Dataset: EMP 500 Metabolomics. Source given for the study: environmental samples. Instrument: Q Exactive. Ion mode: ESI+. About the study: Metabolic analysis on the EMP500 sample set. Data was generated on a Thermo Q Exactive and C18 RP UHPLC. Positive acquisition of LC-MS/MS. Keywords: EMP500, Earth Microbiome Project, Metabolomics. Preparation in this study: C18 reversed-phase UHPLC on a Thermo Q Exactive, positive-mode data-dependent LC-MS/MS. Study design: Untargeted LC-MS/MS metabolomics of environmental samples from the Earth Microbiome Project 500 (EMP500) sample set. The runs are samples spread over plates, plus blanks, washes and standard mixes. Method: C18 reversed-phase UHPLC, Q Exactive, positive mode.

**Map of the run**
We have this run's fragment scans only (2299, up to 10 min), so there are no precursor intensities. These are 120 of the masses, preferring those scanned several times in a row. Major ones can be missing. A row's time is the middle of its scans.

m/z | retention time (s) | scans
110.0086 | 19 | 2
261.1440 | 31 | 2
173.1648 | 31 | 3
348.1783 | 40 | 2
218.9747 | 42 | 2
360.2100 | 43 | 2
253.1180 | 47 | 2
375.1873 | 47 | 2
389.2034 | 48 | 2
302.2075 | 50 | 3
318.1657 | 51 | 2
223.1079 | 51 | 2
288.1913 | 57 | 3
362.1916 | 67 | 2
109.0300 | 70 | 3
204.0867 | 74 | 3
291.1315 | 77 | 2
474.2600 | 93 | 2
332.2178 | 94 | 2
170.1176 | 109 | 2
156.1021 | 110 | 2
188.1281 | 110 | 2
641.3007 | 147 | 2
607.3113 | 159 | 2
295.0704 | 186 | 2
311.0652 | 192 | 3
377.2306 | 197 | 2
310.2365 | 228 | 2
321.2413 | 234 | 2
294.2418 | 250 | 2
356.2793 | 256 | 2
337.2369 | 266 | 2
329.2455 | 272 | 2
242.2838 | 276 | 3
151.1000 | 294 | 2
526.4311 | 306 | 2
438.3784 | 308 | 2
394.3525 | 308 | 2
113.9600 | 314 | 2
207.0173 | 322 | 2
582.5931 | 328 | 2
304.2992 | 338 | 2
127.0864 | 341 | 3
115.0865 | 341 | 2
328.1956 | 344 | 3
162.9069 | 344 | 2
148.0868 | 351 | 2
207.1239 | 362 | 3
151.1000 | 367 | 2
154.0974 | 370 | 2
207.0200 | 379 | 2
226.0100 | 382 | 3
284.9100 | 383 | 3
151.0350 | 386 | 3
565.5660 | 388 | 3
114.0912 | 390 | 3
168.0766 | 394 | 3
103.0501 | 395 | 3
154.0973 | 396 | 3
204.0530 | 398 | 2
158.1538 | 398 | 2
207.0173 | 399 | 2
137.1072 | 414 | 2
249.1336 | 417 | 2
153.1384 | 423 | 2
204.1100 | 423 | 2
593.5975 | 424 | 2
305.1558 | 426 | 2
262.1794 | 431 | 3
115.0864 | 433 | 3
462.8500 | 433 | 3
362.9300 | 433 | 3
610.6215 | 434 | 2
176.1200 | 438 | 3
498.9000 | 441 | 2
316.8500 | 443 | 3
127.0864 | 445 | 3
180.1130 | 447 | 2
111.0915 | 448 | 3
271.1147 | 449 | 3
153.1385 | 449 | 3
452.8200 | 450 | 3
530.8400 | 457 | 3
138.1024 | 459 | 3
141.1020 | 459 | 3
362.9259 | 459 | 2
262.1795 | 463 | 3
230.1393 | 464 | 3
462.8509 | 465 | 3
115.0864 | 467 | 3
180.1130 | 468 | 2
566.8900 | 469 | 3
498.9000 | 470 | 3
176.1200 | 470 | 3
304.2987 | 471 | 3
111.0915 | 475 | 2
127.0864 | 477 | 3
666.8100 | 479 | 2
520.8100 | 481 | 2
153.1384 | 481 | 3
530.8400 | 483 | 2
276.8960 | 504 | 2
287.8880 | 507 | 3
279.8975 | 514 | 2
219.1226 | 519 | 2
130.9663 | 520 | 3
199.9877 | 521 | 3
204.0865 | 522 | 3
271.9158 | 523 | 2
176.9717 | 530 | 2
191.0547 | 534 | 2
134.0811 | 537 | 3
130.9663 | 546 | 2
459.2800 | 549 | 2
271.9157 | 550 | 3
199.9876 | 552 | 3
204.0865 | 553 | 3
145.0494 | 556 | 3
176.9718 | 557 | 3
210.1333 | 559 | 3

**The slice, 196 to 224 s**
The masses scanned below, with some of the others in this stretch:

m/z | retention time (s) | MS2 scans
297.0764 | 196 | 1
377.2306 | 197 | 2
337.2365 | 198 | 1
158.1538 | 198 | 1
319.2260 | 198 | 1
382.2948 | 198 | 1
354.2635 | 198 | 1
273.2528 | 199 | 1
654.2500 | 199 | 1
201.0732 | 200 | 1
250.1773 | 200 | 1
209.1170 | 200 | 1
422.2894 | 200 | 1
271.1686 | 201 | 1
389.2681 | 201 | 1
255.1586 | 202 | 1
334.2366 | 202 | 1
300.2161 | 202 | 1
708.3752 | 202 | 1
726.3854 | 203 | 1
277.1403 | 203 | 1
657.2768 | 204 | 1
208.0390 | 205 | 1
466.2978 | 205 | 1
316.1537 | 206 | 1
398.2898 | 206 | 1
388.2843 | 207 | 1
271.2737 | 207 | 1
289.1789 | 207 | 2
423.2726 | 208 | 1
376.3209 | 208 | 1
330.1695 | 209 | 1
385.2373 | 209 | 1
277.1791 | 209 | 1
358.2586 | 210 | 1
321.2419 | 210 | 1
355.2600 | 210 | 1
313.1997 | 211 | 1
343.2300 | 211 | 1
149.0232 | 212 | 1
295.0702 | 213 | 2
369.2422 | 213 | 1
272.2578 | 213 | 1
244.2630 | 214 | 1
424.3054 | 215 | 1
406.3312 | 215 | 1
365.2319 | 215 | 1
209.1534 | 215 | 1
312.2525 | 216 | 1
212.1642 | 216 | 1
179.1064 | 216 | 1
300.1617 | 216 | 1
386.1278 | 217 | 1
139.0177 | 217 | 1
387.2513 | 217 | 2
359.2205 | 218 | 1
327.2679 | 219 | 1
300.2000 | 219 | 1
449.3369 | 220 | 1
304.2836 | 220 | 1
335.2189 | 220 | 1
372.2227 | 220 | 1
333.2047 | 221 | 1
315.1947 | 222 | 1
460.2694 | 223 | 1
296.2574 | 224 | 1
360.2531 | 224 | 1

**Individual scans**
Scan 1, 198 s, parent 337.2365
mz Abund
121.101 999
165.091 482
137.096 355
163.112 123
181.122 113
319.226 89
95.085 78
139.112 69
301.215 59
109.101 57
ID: Composition C20H33O4+; not identified further.
Assigned peaks:
  319.226 = C20H31O3+
  301.215 = C20H29O2+
  181.122 = C11H17O2+
  165.091 = C10H13O2+
  163.112 = C11H15O+
  139.112 = C9H15O+
  137.096 = C9H13O+
  121.101 = C9H13+
  109.101 = C8H13+
  95.085 = C7H11+

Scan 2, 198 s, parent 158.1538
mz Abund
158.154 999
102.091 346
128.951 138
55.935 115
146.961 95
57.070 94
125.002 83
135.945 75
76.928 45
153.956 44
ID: Ion C9H20NO+, likely [M+H]+ of C9H19NO; structure open.

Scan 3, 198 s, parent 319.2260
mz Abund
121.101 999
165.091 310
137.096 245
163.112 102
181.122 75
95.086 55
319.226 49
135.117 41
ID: Composition C20H31O3+; not identified further.
Assigned peaks:
  319.226 = precursor
  181.122 = C11H17O2+
  165.091 = C10H13O2+
  163.112 = C11H15O+
  137.096 = C9H13O+
  135.117 = C10H15+
  121.101 = C9H13+
  95.086 = C7H11+

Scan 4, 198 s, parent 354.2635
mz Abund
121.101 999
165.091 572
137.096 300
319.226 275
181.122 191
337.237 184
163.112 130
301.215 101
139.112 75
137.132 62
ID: Ion C20H36NO4+, likely [M+NH4]+ of C20H32O4; structure open.
Assigned peaks:
  337.237 = C20H33O4+
  319.226 = C20H31O3+
  301.215 = C20H29O2+
  181.122 = C11H17O2+
  165.091 = C10H13O2+
  163.112 = C11H15O+
  139.112 = C9H15O+
  137.132 = C10H17+
  137.096 = C9H13O+
  121.101 = C9H13+

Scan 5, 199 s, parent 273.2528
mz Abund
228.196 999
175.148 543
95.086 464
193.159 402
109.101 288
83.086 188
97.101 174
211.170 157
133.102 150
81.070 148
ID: Precursor loses C2H7N to 228.196. Low-mass fragments fit 97.101 C7H13+, 83.086 C6H11+. Candidate ion formulas, none certain: C15H33N2O2+ 0.12.

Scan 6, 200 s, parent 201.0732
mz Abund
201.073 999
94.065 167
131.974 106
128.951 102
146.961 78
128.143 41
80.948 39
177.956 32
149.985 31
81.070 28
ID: Likely inorganic or metal-containing ion. This scan alone may not settle the call.

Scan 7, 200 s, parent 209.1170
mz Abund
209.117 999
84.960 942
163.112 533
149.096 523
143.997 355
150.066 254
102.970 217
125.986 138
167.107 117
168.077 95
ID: Composition C12H17O3+; not identified further.

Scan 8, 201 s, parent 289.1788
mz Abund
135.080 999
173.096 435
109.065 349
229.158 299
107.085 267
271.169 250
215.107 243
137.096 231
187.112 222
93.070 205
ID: Composition C18H25O3+; not identified further.
Assigned peaks:
  271.169 = C18H23O2+
  229.158 = C16H21O+
  215.107 = C14H15O2+
  187.112 = C13H15O+
  173.096 = C12H13O+
  137.096 = C9H13O+
  135.080 = C9H11O+
  109.065 = C7H9O+
  107.085 = C8H11+
  93.070 = C7H9+

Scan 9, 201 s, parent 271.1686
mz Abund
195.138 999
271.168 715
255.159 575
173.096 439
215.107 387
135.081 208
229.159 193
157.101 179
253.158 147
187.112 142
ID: Composition C18H23O2+; not identified further.
Candidates for C18H24O3 [M+H-H2O]+, with the chance of each:
  CC(=O)C=CC=C(C)C=CC1=C(C)C(=O)C(O)CC1(C)C (0.09)
  CC(C=CC1(O)C(C)=C(C2CC2)C(=O)CC1(C)C)=CC=O (0.07)
  other (0.84)
Assigned peaks:
  271.168 = precursor
  253.158 = C18H21O+
  229.159 = C16H21O+
  215.107 = C14H15O2+
  195.138 = C12H19O2+
  187.112 = C13H15O+
  173.096 = C12H13O+
  157.101 = C12H13+
  135.081 = C9H11O+

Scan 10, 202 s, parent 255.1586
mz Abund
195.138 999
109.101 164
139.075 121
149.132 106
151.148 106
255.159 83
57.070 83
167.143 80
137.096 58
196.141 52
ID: Composition C14H23O4+; not identified further.
Assigned peaks:
  255.159 = precursor
  195.138 = C12H19O2+
  167.143 = C11H19O+
  151.148 = C11H19+
  149.132 = C11H17+
  139.075 = C8H11O2+
  137.096 = C9H13O+
  109.101 = C8H13+
  57.070 = C4H9+

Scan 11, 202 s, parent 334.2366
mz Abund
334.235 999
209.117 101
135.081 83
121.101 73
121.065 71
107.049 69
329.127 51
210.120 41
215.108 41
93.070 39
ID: Candidate ion formulas, none certain: C20H32NO3+ 0.84. Under C20H32NO3+: fragments: 209.117 C12H17O3+, 135.081 C9H11O+, 121.101 C9H13+, 121.065 C8H9O+, 107.049 C7H7O+, 93.070 C7H9+.

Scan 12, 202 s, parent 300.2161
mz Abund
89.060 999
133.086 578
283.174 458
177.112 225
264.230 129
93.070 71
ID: Best ion formula, uncertain: C16H30NO4+. This scan alone may not settle the call.
Assigned peaks:
  93.070 = C7H9+

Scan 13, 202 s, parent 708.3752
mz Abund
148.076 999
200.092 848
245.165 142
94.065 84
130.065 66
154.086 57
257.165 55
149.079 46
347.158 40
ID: Low-mass fragments fit 130.065 C9H8N+, 94.065 C6H8N+.

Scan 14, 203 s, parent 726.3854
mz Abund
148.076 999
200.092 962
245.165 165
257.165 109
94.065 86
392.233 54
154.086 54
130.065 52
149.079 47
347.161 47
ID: Low-mass fragments fit 154.086 C8H12NO2+, 130.065 C9H8N+, 94.065 C6H8N+.

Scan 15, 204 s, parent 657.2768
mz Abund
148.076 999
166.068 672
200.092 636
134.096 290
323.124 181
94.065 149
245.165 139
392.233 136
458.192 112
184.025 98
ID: Low-mass fragments fit 134.096 C9H12N+, 94.065 C6H8N+.

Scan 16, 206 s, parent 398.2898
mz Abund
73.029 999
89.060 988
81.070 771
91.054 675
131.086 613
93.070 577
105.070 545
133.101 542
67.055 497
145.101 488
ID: Ion C22H40NO5+, likely [M+NH4]+ of C22H36O5; structure open.
Assigned peaks:
  145.101 = C11H13+
  133.101 = C10H13+
  131.086 = C10H11+
  105.070 = C8H9+
  93.070 = C7H9+
  91.054 = C7H7+
  81.070 = C6H9+
  73.029 = C3H5O2+
  67.055 = C5H7+

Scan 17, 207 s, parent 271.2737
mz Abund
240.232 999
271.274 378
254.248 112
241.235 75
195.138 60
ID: Tentatively N-[3-(methylamino)propyl]dodecanamide, CCCCCCCCCCCC(=O)NCCCNC or a related isomer (C16H34N2O, [M+H]+).
Assigned peaks:
  271.274 = precursor
  254.248 = C16H32NO+
  240.232 = C15H30NO+

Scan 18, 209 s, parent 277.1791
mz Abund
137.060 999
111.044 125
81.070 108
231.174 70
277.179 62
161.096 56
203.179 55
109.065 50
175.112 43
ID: Composition C17H25O3+; not identified further.
Assigned peaks:
  277.179 = precursor
  231.174 = C16H23O+
  203.179 = C15H23+
  175.112 = C12H15O+
  161.096 = C11H13O+
  137.060 = C8H9O2+
  111.044 = C6H7O2+
  109.065 = C7H9O+
  81.070 = C6H9+

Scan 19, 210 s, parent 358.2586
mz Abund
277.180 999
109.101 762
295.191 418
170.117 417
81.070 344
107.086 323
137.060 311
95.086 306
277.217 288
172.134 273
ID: Composition C19H36NO5+; not identified further.
Assigned peaks:
  295.191 = C17H27O4+
  277.217 = C18H29O2+
  277.180 = C17H25O3+
  172.134 = C9H18NO2+
  170.117 = C9H16NO2+
  137.060 = C8H9O2+
  109.101 = C8H13+
  107.086 = C8H11+
  95.086 = C7H11+
  81.070 = C6H9+

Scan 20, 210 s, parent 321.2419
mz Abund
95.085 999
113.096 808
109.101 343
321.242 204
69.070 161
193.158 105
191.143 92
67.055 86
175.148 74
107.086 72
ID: Composition C20H33O3+; not identified further.
Assigned peaks:
  321.242 = precursor
  193.158 = C13H21O+
  191.143 = C13H19O+
  175.148 = C13H19+
  113.096 = C7H13O+
  109.101 = C8H13+
  107.086 = C8H11+
  95.085 = C7H11+
  69.070 = C5H9+
  67.055 = C5H7+

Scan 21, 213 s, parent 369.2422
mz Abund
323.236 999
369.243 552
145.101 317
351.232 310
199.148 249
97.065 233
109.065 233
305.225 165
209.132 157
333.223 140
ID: Composition C24H33O3+; not identified further. Likely class: Steroids and steroid derivatives.
Assigned peaks:
  369.243 = precursor
  351.232 = C24H31O2+
  333.223 = C24H29O+
  323.236 = C23H31O+
  305.225 = C23H29+
  209.132 = C16H17+
  199.148 = C15H19+
  145.101 = C11H13+
  109.065 = C7H9O+
  97.065 = C6H9O+

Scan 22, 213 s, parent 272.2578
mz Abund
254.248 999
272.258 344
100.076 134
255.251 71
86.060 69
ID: Ion C16H34NO2+, likely [M+H]+ of C16H33NO2; structure open.
Candidates for C16H33NO2 [M+H]+, with the chance of each:
  CCCCCCCCCCCCN1CCOC(O)C1 (in silico) (0.11)
  other (0.89)
Assigned peaks:
  272.258 = precursor
  254.248 = C16H32NO+
  100.076 = C5H10NO+
  86.060 = C4H8NO+

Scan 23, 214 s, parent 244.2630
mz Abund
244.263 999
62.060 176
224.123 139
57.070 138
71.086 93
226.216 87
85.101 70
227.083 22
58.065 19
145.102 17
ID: Ion C15H34NO+, likely [M+H]+ of C15H33NO; structure open.
Candidates for C15H33NO [M+H]+, with the chance of each:
  2-(tridecan-2-ylamino)ethanol, CCCCCCCCCCCC(C)NCCO (0.15)
  other (0.85)
Assigned peaks:
  244.263 = precursor
  85.101 = C6H13+
  71.086 = C5H11+
  62.060 = C2H8NO+
  58.065 = C3H8N+
  57.070 = C4H9+

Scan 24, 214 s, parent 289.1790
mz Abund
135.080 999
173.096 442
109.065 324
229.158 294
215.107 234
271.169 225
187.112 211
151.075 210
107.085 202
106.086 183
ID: Composition C18H25O3+; not identified further.
Assigned peaks:
  271.169 = C18H23O2+
  229.158 = C16H21O+
  215.107 = C14H15O2+
  187.112 = C13H15O+
  173.096 = C12H13O+
  151.075 = C9H11O2+
  135.080 = C9H11O+
  109.065 = C7H9O+
  107.085 = C8H11+

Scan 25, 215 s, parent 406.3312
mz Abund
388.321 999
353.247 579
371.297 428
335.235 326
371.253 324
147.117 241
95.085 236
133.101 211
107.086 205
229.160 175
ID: Ion C25H44NO3+, likely [M+H]+ of C25H43NO3; structure open. Likely class: Steroids and steroid derivatives. This scan alone may not settle the call.
Candidates for C25H43NO3 [M+H]+, with the chance of each:
  CNC(=O)CCC(C)C1CCC2C3CCC4CC(O)CCC4(C)C3CC(O)C12C (in silico) (0.11)
  other (0.89)
Assigned peaks:
  388.321 = C25H42NO2+
  147.117 = C11H15+
  133.101 = C10H13+
  107.086 = C8H11+
  95.085 = C7H11+

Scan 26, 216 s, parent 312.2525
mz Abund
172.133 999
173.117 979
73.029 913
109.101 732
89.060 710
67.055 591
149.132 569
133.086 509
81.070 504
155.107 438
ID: Composition C18H34NO3+; not identified further.
Assigned peaks:
  173.117 = C9H17O3+
  172.133 = C9H18NO2+
  155.107 = C9H15O2+
  149.132 = C11H17+
  109.101 = C8H13+
  81.070 = C6H9+
  73.029 = C3H5O2+
  67.055 = C5H7+

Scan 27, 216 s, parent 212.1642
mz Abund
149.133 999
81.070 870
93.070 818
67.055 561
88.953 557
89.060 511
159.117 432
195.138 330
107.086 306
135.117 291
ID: Composition C12H22NO2+; not identified further.
Assigned peaks:
  195.138 = C12H19O2+
  159.117 = C12H15+
  149.133 = C11H17+
  135.117 = C10H15+
  107.086 = C8H11+
  93.070 = C7H9+
  81.070 = C6H9+
  67.055 = C5H7+

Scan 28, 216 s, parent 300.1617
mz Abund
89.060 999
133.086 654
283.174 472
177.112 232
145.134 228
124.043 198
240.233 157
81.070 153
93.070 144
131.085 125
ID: Low-mass fragments fit 93.070 C7H9+, 89.060 C4H9O2+, 81.070 C6H9+. Possible markers: 89.060 (polyethylene glycol unit).

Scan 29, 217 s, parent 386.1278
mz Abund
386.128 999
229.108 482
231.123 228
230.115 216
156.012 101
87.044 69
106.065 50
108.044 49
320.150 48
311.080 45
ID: Ion C18H20N5O3S+, likely [M+H]+ of C18H19N5O3S; structure open. Likely class: Benzene and substituted derivatives.
Assigned peaks:
  386.128 = precursor
  320.150 = C18H18N5O+
  231.123 = C12H15N4O+
  230.115 = C12H14N4O+•
  229.108 = C12H13N4O+
  156.012 = C6H6NO2S+
  108.044 = C6H6NO+
  106.065 = C7H8N+
  87.044 = C4H7O2+

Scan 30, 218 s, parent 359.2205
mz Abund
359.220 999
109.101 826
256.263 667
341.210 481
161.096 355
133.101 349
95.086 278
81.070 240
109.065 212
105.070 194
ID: Composition C22H31O4+; not identified further.
Assigned peaks:
  359.220 = precursor
  341.210 = C22H29O3+
  161.096 = C11H13O+
  133.101 = C10H13+
  109.101 = C8H13+
  109.065 = C7H9O+
  105.070 = C8H9+
  95.086 = C7H11+
  81.070 = C6H9+

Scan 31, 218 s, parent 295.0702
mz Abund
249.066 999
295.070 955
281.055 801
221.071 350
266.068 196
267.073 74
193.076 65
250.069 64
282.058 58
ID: Composition C16H11N2O4+; not identified further.
Assigned peaks:
  295.070 = precursor
  281.055 = C15H9N2O4+
  266.068 = C15H10N2O3+•
  249.066 = C15H9N2O2+
  221.071 = C14H9N2O+
  193.076 = C13H9N2+

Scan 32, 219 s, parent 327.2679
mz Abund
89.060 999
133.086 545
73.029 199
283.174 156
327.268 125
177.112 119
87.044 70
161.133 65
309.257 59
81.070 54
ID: Composition C23H35O+; not identified further. This scan alone may not settle the call. Some main peaks are unassigned, so the spectrum may be mixed.

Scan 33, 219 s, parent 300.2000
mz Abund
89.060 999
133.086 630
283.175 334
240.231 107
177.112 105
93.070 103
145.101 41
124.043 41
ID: [M+NH4]+ of C12H26O7: Hexaethylene glycol, OCCOCCOCCOCCOCCOCCO. Likely class: Organooxygen compounds.
Candidates for C12H26O7 [M+NH4]+, with the chance of each:
  Hexaethylene glycol, OCCOCCOCCOCCOCCOCCO (0.91)
  other (0.09)
Assigned peaks:
  283.175 = C12H27O7+
  145.101 = C11H13+
  133.086 = C6H13O3+
  93.070 = C7H9+
  89.060 = C4H9O2+

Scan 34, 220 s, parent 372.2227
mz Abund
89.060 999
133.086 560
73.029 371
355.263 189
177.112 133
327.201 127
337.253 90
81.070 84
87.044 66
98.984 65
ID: Ion C15H34NO9+, likely [M+NH4]+ of C15H30O9; structure open. Likely class: Carboxylic acids and derivatives. This scan alone may not settle the call.
Candidates for C15H30O9 [M+NH4]+, with the chance of each:
  O=COCCOCCOCCOCCOCCOCCOCCO (in silico) (0.20)
  O=C(O)CCOCCOCCOCCOCCOCCOCCO (0.05)
  other (0.75)
Assigned peaks:
  327.201 = C14H31O8+
  177.112 = C8H17O4+
  133.086 = C6H13O3+
  89.060 = C4H9O2+
  87.044 = C4H7O2+
  81.070 = C6H9+
  73.029 = C3H5O2+

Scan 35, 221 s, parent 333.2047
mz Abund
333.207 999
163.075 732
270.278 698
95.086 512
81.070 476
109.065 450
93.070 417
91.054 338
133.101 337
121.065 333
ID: Ion C20H29O4+, likely [M+H]+ of C20H28O4; structure open.
Assigned peaks:
  333.207 = precursor
  163.075 = C10H11O2+
  133.101 = C10H13+
  121.065 = C8H9O+
  109.065 = C7H9O+
  95.086 = C7H11+
  93.070 = C7H9+
  91.054 = C7H7+
  81.070 = C6H9+

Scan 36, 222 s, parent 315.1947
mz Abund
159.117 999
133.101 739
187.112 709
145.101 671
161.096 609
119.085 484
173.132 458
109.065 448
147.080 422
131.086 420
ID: Appears at about the same time as scan 35, and the two masses fit one molecule, C20H28O4, as [M+H]+ there and [M+H-H2O]+ here. The ion is then C20H27O3+.
Assigned peaks:
  187.112 = C13H15O+
  173.132 = C13H17+
  161.096 = C11H13O+
  159.117 = C12H15+
  147.080 = C10H11O+
  145.101 = C11H13+
  133.101 = C10H13+
  131.086 = C10H11+
  119.085 = C9H11+
  109.065 = C7H9O+

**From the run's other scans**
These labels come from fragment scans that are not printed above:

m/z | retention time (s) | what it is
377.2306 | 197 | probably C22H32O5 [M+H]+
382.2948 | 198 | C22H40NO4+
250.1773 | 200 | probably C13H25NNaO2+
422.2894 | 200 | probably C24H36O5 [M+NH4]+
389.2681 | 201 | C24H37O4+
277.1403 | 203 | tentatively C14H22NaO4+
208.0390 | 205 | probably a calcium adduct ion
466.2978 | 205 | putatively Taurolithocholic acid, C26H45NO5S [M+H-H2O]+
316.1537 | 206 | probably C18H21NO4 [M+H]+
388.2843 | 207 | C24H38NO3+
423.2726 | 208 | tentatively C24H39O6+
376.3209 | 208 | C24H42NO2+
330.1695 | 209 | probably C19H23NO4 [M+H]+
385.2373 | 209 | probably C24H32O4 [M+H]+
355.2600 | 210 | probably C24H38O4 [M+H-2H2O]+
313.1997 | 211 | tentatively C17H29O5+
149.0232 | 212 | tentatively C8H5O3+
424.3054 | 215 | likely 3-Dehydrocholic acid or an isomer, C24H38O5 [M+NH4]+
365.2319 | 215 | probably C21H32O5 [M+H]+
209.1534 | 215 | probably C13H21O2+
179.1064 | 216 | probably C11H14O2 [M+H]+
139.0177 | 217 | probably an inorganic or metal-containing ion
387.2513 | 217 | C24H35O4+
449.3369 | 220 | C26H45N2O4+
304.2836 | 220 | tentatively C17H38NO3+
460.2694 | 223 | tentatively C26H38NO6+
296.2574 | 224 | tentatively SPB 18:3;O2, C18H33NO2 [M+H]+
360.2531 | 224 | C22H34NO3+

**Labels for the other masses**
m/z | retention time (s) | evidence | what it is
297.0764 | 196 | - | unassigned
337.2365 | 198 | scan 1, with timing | probably [M+H]+ of the molecule that gives 354.2635 (C20H32O4)
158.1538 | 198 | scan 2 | probably C9H19NO [M+H]+
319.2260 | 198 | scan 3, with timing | probably [M+H-H2O]+ of the molecule that gives 354.2635 (C20H32O4)
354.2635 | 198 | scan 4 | probably C20H32O4 [M+NH4]+
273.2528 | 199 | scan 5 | unassigned
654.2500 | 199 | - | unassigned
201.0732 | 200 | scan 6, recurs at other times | probably an inorganic or metal-containing ion (perhaps background, or a peak's tail)
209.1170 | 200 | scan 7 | probably C12H17O3+
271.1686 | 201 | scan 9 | C18H23O2+
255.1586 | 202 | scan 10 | C14H23O4+
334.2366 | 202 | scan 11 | unassigned
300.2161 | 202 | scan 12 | tentatively C16H30NO4+
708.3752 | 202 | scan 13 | unassigned
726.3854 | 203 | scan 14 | unassigned
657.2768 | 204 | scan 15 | unassigned
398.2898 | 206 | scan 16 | probably C22H36O5 [M+NH4]+
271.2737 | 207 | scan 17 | tentatively N-[3-(methylamino)propyl]dodecanamide or an isomer, C16H34N2O [M+H]+, usually a lab contaminant
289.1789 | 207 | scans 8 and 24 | C18H25O3+
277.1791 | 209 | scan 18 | C17H25O3+
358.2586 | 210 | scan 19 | C19H36NO5+
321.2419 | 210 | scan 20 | C20H33O3+
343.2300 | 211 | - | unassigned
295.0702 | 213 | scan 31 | C16H11N2O4+
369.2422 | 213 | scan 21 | C24H33O3+
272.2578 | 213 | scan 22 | probably C16H33NO2 [M+H]+
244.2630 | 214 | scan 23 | probably C15H33NO [M+H]+
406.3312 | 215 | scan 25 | probably C25H43NO3 [M+H]+
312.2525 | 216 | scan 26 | C18H34NO3+
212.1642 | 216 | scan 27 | C12H22NO2+
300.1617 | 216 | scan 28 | unassigned
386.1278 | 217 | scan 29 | probably C18H19N5O3S [M+H]+
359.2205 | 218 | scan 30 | C22H31O4+
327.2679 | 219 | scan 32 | probably C23H35O+ (the spectrum may be mixed)
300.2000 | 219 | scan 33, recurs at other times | Hexaethylene glycol, C12H26O7 [M+NH4]+, usually a lab contaminant (perhaps background, or a peak's tail)
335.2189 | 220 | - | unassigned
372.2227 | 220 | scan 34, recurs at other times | probably C15H30O9 [M+NH4]+ (perhaps background, or a peak's tail)
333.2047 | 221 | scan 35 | probably C20H28O4 [M+H]+
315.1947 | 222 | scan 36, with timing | probably [M+H-H2O]+ of the molecule that gives 333.2047 (C20H28O4)

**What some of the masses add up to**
- At 198 s, 3 masses probably come from one molecule, C20H32O4: 354.2635 [M+NH4]+, 337.2365 [M+H]+ and 319.2260 [M+H-H2O]+.
- At 221 s, 2 masses probably come from one molecule, C20H28O4: 333.2047 [M+H]+ and 315.1947 [M+H-H2O]+.